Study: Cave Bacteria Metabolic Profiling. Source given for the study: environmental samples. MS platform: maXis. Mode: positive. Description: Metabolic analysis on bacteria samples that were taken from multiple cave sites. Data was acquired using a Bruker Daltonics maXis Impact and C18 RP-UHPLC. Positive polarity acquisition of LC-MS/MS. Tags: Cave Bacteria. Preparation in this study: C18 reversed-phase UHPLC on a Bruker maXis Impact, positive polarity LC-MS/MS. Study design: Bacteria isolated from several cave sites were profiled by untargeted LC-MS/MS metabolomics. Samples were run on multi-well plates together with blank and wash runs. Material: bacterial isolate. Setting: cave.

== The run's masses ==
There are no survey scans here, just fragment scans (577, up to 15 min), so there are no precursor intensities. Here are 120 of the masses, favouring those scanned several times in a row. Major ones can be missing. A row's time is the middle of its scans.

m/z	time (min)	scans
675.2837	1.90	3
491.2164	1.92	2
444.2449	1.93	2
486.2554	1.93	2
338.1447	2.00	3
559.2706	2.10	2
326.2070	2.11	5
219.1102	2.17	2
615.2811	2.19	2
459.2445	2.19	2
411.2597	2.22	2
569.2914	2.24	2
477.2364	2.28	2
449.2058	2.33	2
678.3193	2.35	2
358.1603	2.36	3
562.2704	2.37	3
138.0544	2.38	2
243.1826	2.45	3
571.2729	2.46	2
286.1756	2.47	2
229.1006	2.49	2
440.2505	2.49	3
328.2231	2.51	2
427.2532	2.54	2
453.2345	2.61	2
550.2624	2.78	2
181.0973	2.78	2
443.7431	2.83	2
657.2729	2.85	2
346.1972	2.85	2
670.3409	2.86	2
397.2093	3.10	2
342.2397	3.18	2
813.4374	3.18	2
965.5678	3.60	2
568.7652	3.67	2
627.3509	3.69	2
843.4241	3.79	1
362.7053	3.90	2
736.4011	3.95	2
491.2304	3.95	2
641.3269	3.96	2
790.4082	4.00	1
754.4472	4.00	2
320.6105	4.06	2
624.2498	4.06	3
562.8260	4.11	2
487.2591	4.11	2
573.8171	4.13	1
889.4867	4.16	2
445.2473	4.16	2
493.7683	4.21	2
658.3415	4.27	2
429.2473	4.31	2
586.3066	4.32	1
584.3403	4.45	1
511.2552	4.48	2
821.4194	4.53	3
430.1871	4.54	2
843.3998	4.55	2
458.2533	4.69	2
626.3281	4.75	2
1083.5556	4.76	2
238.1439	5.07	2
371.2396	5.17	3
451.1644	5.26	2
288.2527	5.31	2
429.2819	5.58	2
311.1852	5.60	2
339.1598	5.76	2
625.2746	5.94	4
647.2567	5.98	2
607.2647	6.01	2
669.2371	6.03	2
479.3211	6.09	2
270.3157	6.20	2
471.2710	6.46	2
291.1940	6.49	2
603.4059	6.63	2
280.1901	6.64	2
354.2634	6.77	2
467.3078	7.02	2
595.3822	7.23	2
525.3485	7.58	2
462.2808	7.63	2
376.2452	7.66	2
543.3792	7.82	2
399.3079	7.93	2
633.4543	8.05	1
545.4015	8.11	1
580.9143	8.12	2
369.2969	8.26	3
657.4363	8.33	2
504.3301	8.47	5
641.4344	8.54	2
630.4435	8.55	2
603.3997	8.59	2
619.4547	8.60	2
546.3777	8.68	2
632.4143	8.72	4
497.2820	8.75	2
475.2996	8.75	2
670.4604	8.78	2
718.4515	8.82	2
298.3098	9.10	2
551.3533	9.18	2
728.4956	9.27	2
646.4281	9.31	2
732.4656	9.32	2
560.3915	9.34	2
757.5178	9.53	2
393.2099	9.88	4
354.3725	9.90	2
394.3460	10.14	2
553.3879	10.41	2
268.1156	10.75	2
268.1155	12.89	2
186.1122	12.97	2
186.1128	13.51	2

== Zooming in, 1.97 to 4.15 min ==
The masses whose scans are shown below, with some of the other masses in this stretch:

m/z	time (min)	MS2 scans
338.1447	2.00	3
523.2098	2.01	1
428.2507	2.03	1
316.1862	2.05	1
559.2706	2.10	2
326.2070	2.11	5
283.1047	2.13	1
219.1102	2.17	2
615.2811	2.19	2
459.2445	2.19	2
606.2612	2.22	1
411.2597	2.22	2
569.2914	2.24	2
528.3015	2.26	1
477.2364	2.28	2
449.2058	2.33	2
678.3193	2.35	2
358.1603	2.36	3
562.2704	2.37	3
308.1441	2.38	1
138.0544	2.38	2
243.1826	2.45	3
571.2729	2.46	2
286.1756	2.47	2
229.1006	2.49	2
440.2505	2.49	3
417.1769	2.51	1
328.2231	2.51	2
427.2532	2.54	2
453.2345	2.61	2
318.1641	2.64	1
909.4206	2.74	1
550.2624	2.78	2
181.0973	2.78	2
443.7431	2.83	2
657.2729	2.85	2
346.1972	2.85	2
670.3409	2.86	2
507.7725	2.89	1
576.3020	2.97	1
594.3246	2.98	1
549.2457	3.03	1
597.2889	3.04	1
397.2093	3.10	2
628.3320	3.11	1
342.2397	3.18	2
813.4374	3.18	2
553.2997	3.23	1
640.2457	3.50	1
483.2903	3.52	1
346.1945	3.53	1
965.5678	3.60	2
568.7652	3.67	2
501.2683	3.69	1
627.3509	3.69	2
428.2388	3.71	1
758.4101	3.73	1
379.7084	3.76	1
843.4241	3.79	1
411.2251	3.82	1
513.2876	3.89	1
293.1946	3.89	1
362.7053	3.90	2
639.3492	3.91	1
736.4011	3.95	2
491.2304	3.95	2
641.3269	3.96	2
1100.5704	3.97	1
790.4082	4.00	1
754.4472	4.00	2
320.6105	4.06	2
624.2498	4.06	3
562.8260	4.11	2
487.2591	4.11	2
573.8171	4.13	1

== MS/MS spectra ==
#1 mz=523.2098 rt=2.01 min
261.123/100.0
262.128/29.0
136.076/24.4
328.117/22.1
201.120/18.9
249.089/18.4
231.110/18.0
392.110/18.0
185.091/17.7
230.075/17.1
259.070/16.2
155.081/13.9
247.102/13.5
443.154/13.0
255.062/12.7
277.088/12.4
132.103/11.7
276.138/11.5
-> C22H31N6O9+; most likely C22H30N6O9 as [M+H]+. No structure assigned. A better scan would help confirm this.
Structure candidates for C22H30N6O9 [M+H]+, most likely first: NC(=O)CCC(NC(=O)C(CC(=O)O)NC(=O)C(N)CC(N)=O)C(=O)NC(Cc1ccccc1)C(=O)O (in silico): 11%; none of these: 89%
Peak assignments: 392.110 C17H18N3O8+ loss of C5H13N3O; 261.123 C14H17N2O3+; 155.081 C7H11N2O2+; 136.076 C8H10NO+; 132.103 C6H14NO2+

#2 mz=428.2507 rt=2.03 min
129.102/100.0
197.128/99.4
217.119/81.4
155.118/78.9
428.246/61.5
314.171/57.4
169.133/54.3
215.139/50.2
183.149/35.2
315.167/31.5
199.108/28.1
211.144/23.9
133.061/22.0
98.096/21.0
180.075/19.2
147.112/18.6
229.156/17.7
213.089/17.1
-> C19H34N5O6+; most likely C19H33N5O6 as [M+H]+. No structure assigned. Likely class: Polypeptides. A better scan would help confirm this.
Structure candidates for C19H33N5O6 [M+H]+, most likely first: CCC(C)C(NC(=O)C(C)N)C(=O)N1CCCC1C(=O)NC(CCC(N)=O)C(=O)O (in silico): 12%; CC(C)CC(NC(=O)C(C)N)C(=O)N1CCCC1C(=O)NC(CCC(N)=O)C(=O)O (in silico): 8%; none of these: 80%
Peak assignments: 428.246 precursor; 314.171 C14H24N3O5+ loss of C5H10N2O; 217.119 C9H17N2O4+; 215.139 C10H19N2O3+; 211.144 C11H19N2O2+; 199.108 C9H15N2O3+; 197.128 C10H17N2O2+; 183.149 C10H19N2O+; 169.133 C9H17N2O+; 155.118 C8H15N2O+; 133.061 C4H9N2O3+; 129.102 C6H13N2O+; 98.096 C6H12N+

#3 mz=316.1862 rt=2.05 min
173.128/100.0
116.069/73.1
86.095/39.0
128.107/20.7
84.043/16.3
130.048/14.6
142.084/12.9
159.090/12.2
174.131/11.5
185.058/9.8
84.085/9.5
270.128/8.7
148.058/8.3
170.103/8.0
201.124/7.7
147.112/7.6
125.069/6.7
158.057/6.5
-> C14H26N3O5+; most likely C14H25N3O5 as [M+H]+. No structure assigned. A better scan would help confirm this.
Peak assignments: 201.124 C9H17N2O3+ loss of C5H9NO2; 173.128 C8H17N2O2+ loss of C6H9NO3; 159.090 C10H11N2+; 158.057 C5H8N3O3+ loss of C9H18O2; 147.112 C6H15N2O2+ loss of C8H11NO3; 130.048 C5H8NO3+ loss of C9H18N2O2; 128.107 C7H14NO+ loss of C7H12N2O4; 116.069 C5H10NO2+; 86.095 C5H12N+; 84.043 C4H6NO+

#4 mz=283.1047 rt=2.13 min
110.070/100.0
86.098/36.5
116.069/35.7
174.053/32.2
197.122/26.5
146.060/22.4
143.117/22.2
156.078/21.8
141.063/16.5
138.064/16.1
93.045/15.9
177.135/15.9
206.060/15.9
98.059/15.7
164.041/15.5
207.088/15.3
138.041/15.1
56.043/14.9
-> [M+Na]+ of C14H16N2O3; probably cyclo(tyrosyl-prolyl), O=C1NC(Cc2ccc(O)cc2)C(=O)N2CCCC12 or a near isomer. Likely class: Carboxylic acids and derivatives. This ion alone may not settle the call.
Peak assignments: 207.088 C12H12N2Na+ loss of C2H4O3; 156.078 C9H11NNa+ loss of C5H5NO3; 146.060 C9H8NO+ loss of C5H8NNaO2; 141.063 C4H10N2NaO2+ loss of C10H6O; 93.045 C5H5N2+ loss of C9H11NaO3; 86.098 C5H12N+ loss of C9H4NNaO3

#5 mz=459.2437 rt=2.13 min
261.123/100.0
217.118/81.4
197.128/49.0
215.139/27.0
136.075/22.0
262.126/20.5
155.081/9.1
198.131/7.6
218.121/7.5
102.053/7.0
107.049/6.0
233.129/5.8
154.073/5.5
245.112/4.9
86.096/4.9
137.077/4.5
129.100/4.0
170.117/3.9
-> C20H35N4O8+; most likely C20H34N4O8 as [M+H]+. No structure assigned. Likely class: Polypeptides. A better scan would help confirm this.
Structure candidates for C20H34N4O8 [M+H]+, most likely first: CCC(C)C(NC(=O)C(N)CCC(=O)O)C(=O)N1CCCC1C(=O)NC(C(=O)O)C(C)O (in silico): 7%; CC(C)CC(NC(=O)C(N)CCC(=O)O)C(=O)N1CCCC1C(=O)NC(C(=O)O)C(C)O (in silico): 5%; none of these: 88%
Peak assignments: 233.129 C13H17N2O2+; 217.118 C9H17N2O4+; 215.139 C10H19N2O3+; 197.128 C10H17N2O2+; 155.081 C7H11N2O2+; 136.075 C8H10NO+; 107.049 C7H7O+; 86.096 C5H12N+

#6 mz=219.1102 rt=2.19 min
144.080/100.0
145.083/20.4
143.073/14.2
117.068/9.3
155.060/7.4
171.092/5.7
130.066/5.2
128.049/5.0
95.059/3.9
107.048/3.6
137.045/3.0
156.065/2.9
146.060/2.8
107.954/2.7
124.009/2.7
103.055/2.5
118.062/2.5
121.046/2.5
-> Ion formula probably C12H15N2O2+. A better scan would help confirm this.
Structure candidates for C12H14N2O2 [M+H]+, most likely first: COC(=O)NCCc1c[nH]c2ccccc12: 9%; N-hydroxy-N-[2-(1H-indol-3-yl)ethyl]acetamide, CC(=O)N(O)CCc1c[nH]c2ccccc12: 3%; none of these: 88%
Peak assignments: 171.092 C11H11N2+ loss of CH4O2; 155.060 C10H7N2+; 144.080 C10H10N+ loss of C2H5NO2; 130.066 C9H8N+ loss of C3H7NO2; 128.049 C9H6N+ loss of C3H9NO2; 117.068 C9H9+ loss of C3H6N2O2

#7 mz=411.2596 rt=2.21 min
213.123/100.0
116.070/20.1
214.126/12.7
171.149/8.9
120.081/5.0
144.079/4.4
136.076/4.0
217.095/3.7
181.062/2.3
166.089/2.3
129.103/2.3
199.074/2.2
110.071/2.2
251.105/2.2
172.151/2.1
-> [M+H]+ of C20H34N4O5; probably CC(C)C(N)C(=O)NC(C(=O)N1CCCC1C(=O)N1CCCC1C(=O)O)C(C)C or a near isomer. Likely class: Polypeptides.
Peak assignments: 213.123 C10H17N2O3+ loss of C10H18N2O2; 171.149 C9H19N2O+; 120.081 C8H10N+

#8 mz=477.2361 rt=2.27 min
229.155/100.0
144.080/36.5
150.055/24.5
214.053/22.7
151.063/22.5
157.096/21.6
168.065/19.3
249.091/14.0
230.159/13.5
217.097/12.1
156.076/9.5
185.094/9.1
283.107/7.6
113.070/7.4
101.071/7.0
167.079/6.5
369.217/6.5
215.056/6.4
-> C20H37N4O7S+; most likely C20H36N4O7S as [M+H]+. No structure assigned. Likely class: Polypeptides. A better scan would help confirm this.
Structure candidates for C20H36N4O7S [M+H]+, most likely first: CCC(C)C(NC(=O)C1CCCN1C(=O)C(CCS(C)=O)NC(=O)C(N)C(C)O)C(=O)O (in silico): 7%; CC(C)CC(NC(=O)C1CCCN1C(=O)C(CCS(C)=O)NC(=O)C(N)C(C)O)C(=O)O (in silico): 3%; none of these: 90%
Peak assignments: 229.155 C11H21N2O3+; 217.097 C12H13N2O2+; 214.053 C9H12NO3S+; 185.094 C8H13N2O3+; 168.065 C8H10NO3+; 157.096 C7H13N2O2+; 156.076 C6H10N3O2+; 150.055 C8H8NO2+; 144.080 C10H10N+; 113.070 C5H9N2O+; 101.071 C4H9N2O+

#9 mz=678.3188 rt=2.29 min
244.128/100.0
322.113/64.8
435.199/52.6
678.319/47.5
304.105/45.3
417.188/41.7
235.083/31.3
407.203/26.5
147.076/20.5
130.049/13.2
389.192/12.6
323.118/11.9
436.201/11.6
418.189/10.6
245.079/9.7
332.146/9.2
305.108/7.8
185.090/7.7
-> Ion formula probably C29H44N9O10+.

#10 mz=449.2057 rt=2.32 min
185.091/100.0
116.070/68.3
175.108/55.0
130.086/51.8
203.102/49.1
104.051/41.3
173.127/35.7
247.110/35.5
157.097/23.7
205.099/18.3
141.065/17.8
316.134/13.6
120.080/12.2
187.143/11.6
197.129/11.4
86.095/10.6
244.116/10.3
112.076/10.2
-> Tentatively CSCCC(NC(=O)C(NC(=O)C(N)C(C)O)C(C)O)C(=O)N1CCCC1C(=O)O or a related isomer (C18H32N4O7S, [M+H]+). Likely class: Carboxylic acids and derivatives.
Peak assignments: 316.134 C13H22N3O4S+ loss of C5H11NO3; 247.110 C10H19N2O3S+; 203.102 C8H15N2O4+; 197.129 C10H17N2O2+; 187.143 C9H19N2O2+; 185.091 C8H13N2O3+; 175.108 C7H15N2O3+; 173.127 C8H17N2O2+; 157.097 C7H13N2O2+; 141.065 C6H9N2O2+; 130.086 C6H12NO2+; 120.080 C8H10N+; 116.070 C5H10NO2+; 112.076 C6H10NO+; 86.095 C5H12N+

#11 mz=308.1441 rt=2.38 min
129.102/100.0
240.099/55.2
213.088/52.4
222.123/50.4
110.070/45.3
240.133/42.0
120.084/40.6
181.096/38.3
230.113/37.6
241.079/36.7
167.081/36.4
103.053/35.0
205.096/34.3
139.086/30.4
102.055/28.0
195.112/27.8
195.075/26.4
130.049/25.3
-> By mass alone: 102.055 C4H8NO2+. Formula candidates: C11H22N3O7+ 0.14.

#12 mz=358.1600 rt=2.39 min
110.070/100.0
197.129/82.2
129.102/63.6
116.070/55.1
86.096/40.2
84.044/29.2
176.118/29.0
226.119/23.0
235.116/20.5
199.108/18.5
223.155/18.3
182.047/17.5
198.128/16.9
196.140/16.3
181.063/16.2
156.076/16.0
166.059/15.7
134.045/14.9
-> C15H24N3O7+; most likely C15H25N3O8 as [M+H-H2O]+. No structure assigned. A better scan would help confirm this.
Peak assignments: 235.116 C10H19O6+ loss of C5H5N3O; 226.119 C10H16N3O3+ loss of C5H8O4; 199.108 C9H15N2O3+ loss of C6H9NO4; 198.128 C14H16N+; 197.129 C10H17N2O2+ loss of C5H7NO5; 176.118 C10H14N3+ loss of C5H10O7; 166.059 C7H8N3O2+ loss of C8H16O5; 156.076 C6H10N3O2+; 134.045 C4H8NO4+; 129.102 C6H13N2O+; 116.070 C5H10NO2+; 110.070 C5H8N3+; 86.096 C5H12N+; 84.044 C4H6NO+

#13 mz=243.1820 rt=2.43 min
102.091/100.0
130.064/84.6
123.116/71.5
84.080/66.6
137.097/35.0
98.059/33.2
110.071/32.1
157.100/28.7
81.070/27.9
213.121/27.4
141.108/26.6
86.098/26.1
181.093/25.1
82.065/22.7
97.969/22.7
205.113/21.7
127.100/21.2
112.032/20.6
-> By mass alone: 86.098 C5H12N+, 84.080 C5H10N+. Commonly read as 86.098 (leucine or isoleucine immonium), 84.080 (lysine or pipecolate immonium), though other structures fit. Formula candidates: C11H23N4O2+ 0.17.

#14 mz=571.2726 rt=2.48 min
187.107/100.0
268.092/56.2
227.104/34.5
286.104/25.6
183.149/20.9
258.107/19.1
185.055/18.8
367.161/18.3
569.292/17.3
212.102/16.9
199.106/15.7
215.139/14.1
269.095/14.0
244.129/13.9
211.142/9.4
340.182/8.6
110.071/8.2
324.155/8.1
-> C24H39N6O10+; most likely C24H38N6O10 as [M+H]+. No structure assigned. A better scan would help confirm this.
Peak assignments: 340.182 C11H26N5O7+; 286.104 C11H16N3O6+; 244.129 C10H18N3O4+; 215.139 C10H19N2O3+; 212.102 C9H14N3O3+; 187.107 C8H15N2O3+; 183.149 C10H19N2O+; 110.071 C5H8N3+

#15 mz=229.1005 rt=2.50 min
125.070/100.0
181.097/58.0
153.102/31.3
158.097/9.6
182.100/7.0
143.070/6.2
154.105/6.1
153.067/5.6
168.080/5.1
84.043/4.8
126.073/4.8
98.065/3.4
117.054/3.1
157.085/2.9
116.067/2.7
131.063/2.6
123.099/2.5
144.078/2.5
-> Tentatively cyclo(methionylpropyl), CSCCC1NC(=O)C2CCCN2C1=O or a related isomer (C10H16N2O2S, [M+H]+).
Peak assignments: 181.097 C9H13N2O2+ loss of CH4S; 153.102 C8H13N2O+ loss of C2H4OS; 153.067 C7H9N2O2+ loss of C3H8S; 125.070 C6H9N2O+ loss of C4H8OS; 84.043 C4H6NO+ loss of C6H11NOS

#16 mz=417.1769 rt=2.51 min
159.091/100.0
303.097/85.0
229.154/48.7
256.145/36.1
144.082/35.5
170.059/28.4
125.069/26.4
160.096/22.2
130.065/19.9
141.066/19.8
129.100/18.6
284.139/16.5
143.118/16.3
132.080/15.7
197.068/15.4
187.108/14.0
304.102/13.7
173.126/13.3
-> [M+H]+ of C20H24N4O6; probably O=C(O)CC(NC(=O)C(Cc1c[nH]c2ccccc12)NC(=O)C1CCCN1)C(=O)O or a near isomer.
Peak assignments: 303.097 C15H15N2O5+ loss of C5H10N2O; 284.139 C16H18N3O2+ loss of C4H7NO4; 256.145 C15H18N3O+ loss of C5H7NO5; 197.068 C7H9N4O3+; 187.108 C8H15N2O3+; 170.059 C11H8NO+; 159.091 C10H11N2+; 144.082 C10H10N+; 143.118 C7H15N2O+; 141.066 C6H9N2O2+; 132.080 C9H10N+; 130.065 C9H8N+; 125.069 C6H9N2O+

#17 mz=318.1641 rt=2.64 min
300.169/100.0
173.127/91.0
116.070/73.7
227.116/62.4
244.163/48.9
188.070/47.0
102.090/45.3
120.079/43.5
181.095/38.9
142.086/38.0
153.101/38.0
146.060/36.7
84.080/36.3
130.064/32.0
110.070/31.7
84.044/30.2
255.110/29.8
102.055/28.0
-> Ion formula probably C13H24N3O6+. A better scan would help confirm this.
Peak assignments: 244.163 C11H22N3O3+ loss of C2H2O3; 188.070 C11H10NO2+; 173.127 C8H17N2O2+ loss of C5H7NO4; 153.101 C8H13N2O+ loss of C5H11NO5; 146.060 C9H8NO+; 142.086 C7H12NO2+ loss of C6H12N2O4; 130.064 C9H8N+; 120.079 C8H10N+ loss of C5H14N2O6; 116.070 C5H10NO2+; 110.070 C5H8N3+; 102.090 C5H12NO+; 102.055 C4H8NO2+; 84.080 C5H10N+; 84.044 C4H6NO+

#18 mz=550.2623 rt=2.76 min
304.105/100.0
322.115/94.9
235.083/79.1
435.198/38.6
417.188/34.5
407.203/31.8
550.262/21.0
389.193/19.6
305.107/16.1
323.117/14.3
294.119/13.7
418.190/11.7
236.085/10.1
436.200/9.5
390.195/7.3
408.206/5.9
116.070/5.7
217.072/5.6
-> C24H36N7O8+; most likely C24H35N7O8 as [M+H]+. No structure assigned. A better scan would help confirm this.
Peak assignments: 550.262 precursor; 116.070 C5H10NO2+

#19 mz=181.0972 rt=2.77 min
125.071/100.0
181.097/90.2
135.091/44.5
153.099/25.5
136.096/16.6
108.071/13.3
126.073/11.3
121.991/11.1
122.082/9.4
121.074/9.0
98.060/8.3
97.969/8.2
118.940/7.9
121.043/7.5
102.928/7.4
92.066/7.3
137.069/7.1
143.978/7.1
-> Ion formula probably C9H13N2O2+.
Peak assignments: 181.097 precursor; 137.069 C7H9N2O+ loss of C2H4O; 135.091 C8H11N2+ loss of CH2O2; 125.071 C6H9N2O+ loss of C3H4O; 98.060 C5H8NO+ loss of C4H5NO

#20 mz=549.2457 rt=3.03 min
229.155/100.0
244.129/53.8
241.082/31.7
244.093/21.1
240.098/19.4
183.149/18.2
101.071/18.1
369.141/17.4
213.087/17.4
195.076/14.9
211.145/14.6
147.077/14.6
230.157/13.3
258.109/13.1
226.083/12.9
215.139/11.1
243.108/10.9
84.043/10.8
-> By mass alone: 101.071 C4H9N2O+.

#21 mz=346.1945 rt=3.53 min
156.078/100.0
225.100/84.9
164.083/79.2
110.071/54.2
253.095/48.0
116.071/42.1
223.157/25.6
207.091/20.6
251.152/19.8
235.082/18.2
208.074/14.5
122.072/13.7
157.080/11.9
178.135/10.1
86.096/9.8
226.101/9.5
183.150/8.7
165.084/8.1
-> By mass alone: 116.071 C5H10NO2+, 86.096 C5H12N+.

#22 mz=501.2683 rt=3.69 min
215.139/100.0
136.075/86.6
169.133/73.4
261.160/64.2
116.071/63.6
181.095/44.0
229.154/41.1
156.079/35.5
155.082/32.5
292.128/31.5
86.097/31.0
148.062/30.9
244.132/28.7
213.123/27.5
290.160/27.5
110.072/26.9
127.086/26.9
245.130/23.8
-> By mass alone: 116.071 C5H10NO2+, 86.097 C5H12N+. Commonly read as 86.097 (leucine or isoleucine immonium), though other structures fit.

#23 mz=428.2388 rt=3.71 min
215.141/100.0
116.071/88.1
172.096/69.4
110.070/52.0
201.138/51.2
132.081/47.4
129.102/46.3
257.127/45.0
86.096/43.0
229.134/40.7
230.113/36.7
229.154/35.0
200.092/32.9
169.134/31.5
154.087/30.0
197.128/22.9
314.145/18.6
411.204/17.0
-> By mass alone: 116.071 C5H10NO2+, 86.096 C5H12N+. Commonly read as 86.096 (leucine or isoleucine immonium), though other structures fit. Formula candidates: C20H34N3O7+ 0.12.

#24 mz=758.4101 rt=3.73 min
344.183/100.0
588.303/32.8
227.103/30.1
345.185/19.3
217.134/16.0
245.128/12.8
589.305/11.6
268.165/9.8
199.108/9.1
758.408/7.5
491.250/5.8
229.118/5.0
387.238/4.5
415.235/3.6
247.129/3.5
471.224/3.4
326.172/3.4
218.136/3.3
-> C37H56N7O10+; most likely C37H55N7O10 as [M+H]+. No structure assigned. Likely class: Carboxylic acids and derivatives.
Structure candidates for C37H55N7O10 [M+H]+, most likely first: CC(NC(=O)C(N)C(C)C)C(=O)N1CCCC1C(=O)NC(Cc1ccccc1)C(=O)N1CCCC1C(=O)NC(CCC(=O)O)C(=O)NC(C(=O)O)C(C)C (in silico): 22%; none of these: 78%
Peak assignments: 758.408 precursor; 268.165 C13H22N3O3+; 245.128 C14H17N2O2+; 217.134 C13H17N2O+; 199.108 C9H15N2O3+

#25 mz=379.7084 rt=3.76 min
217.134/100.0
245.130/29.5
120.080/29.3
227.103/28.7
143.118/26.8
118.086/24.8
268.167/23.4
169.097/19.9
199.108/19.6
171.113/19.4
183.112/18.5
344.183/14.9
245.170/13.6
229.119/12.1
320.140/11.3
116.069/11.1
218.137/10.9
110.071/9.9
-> By mass alone: 118.086 C5H12NO2+, 116.069 C5H10NO2+.

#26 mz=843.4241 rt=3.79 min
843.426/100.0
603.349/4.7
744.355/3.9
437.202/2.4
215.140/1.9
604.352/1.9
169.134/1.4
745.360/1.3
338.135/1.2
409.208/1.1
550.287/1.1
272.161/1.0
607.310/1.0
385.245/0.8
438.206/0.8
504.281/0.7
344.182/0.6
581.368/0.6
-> C38H60N8NaO12+; most likely C38H60N8O12 as [M+Na]+. No structure assigned. This ion alone may not settle the call.
Peak assignments: 843.426 precursor; 169.134 C9H17N2O+

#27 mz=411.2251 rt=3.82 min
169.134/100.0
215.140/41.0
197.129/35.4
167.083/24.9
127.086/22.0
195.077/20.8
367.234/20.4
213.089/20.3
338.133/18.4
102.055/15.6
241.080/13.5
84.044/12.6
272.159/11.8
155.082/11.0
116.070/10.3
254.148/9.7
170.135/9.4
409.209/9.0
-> Mass differences fit CO2 to 367.234. By mass alone: 116.070 C5H10NO2+, 102.055 C4H8NO2+.

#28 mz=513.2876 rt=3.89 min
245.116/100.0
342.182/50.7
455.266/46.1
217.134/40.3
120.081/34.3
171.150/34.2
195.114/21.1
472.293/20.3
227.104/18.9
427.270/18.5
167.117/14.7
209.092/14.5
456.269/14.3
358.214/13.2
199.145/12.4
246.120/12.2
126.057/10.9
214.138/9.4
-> By mass alone: 126.057 C6H8NO2+.

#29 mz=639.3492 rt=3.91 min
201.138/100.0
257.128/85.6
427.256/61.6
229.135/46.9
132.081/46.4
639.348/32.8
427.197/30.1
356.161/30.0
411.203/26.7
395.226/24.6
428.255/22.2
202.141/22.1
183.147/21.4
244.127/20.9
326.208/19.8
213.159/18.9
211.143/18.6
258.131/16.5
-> C33H47N6O7+; most likely C33H46N6O7 as [M+H]+. No structure assigned. A better scan would help confirm this.
Peak assignments: 639.348 precursor; 326.208 C16H28N3O4+; 257.128 C15H17N2O2+; 229.135 C14H17N2O+; 213.159 C11H21N2O2+; 211.143 C11H19N2O2+; 201.138 C13H17N2+; 132.081 C9H10N+

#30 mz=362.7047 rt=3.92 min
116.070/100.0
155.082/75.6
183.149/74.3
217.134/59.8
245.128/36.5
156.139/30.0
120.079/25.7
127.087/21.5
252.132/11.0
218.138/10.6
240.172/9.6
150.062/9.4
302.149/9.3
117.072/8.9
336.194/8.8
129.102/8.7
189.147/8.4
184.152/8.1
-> By mass alone: 116.070 C5H10NO2+.

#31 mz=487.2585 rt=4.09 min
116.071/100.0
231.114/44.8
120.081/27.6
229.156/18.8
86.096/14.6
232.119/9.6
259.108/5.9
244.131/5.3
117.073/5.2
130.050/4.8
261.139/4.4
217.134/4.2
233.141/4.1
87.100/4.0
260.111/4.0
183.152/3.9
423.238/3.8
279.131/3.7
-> C25H35N4O6+; most likely C25H34N4O6 as [M+H]+. No structure assigned.
Peak assignments: 261.139 C18H17N2+; 259.108 C14H15N2O3+; 229.156 C11H21N2O3+; 217.134 C13H17N2O+; 130.050 C5H8NO3+; 120.081 C8H10N+; 116.071 C5H10NO2+; 86.096 C5H12N+

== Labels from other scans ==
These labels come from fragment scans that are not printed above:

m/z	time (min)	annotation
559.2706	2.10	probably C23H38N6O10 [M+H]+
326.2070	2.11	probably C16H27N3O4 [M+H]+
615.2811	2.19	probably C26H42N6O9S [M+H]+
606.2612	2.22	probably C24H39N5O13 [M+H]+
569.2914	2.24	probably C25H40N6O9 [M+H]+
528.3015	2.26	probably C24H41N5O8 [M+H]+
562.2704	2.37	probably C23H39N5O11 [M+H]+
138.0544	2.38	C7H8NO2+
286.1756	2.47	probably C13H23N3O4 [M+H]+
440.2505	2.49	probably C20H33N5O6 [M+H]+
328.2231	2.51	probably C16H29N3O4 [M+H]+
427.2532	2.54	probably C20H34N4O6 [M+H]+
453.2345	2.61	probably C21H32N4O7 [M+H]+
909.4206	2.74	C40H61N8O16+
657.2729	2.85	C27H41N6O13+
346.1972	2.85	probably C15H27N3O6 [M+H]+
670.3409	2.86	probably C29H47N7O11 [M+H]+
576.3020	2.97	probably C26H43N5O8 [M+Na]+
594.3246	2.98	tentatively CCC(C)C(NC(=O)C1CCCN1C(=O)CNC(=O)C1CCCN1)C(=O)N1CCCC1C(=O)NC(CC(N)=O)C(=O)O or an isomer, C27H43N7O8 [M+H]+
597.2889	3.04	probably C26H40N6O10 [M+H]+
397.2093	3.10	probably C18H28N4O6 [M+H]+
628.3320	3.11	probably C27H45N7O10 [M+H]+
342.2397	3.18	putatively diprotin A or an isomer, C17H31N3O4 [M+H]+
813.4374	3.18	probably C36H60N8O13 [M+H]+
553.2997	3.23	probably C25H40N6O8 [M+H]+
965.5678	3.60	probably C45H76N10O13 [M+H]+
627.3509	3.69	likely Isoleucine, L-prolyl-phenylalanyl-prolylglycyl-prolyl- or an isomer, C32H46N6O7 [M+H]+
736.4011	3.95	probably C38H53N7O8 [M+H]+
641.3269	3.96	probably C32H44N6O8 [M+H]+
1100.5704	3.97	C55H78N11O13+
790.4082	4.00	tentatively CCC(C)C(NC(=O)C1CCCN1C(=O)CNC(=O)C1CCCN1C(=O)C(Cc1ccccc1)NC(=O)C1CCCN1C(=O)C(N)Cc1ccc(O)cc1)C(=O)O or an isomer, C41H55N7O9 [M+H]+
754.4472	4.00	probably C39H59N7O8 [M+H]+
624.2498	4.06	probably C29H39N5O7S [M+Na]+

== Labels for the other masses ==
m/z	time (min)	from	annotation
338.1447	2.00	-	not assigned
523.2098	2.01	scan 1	probably C22H30N6O9 [M+H]+
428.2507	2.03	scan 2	probably C19H33N5O6 [M+H]+
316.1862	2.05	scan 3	probably C14H25N3O5 [M+H]+
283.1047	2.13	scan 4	likely cyclo(tyrosyl-prolyl) or an isomer, C14H16N2O3 [M+Na]+
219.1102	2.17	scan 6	tentatively C12H15N2O2+
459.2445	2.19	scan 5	probably C20H34N4O8 [M+H]+
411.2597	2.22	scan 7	likely CC(C)C(N)C(=O)NC(C(=O)N1CCCC1C(=O)N1CCCC1C(=O)O)C(C)C or an isomer, C20H34N4O5 [M+H]+
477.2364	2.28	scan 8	probably C20H36N4O7S [M+H]+
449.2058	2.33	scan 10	tentatively CSCCC(NC(=O)C(NC(=O)C(N)C(C)O)C(C)O)C(=O)N1CCCC1C(=O)O or an isomer, C18H32N4O7S [M+H]+
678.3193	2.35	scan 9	tentatively C29H44N9O10+
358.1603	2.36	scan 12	probably C15H25N3O8 [M+H-H2O]+
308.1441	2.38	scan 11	not assigned
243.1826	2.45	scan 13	not assigned
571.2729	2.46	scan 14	probably C24H38N6O10 [M+H]+
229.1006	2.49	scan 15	tentatively cyclo(methionylpropyl) or an isomer, C10H16N2O2S [M+H]+
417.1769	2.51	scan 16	likely O=C(O)CC(NC(=O)C(Cc1c[nH]c2ccccc12)NC(=O)C1CCCN1)C(=O)O or an isomer, C20H24N4O6 [M+H]+
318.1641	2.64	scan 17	tentatively C13H24N3O6+
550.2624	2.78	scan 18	probably C24H35N7O8 [M+H]+
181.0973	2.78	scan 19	tentatively C9H13N2O2+
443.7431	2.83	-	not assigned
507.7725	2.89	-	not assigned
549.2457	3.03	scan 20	not assigned
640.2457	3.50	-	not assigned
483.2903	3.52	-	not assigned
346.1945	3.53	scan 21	not assigned
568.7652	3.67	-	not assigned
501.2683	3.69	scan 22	not assigned
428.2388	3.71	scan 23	not assigned
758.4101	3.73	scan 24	probably C37H55N7O10 [M+H]+
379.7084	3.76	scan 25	not assigned
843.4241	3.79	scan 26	probably C38H60N8O12 [M+Na]+
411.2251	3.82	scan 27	not assigned
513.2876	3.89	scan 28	not assigned
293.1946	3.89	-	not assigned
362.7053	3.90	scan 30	not assigned
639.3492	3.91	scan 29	probably C33H46N6O7 [M+H]+
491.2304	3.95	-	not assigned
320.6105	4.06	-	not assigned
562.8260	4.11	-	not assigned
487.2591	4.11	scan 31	probably C25H34N4O6 [M+H]+
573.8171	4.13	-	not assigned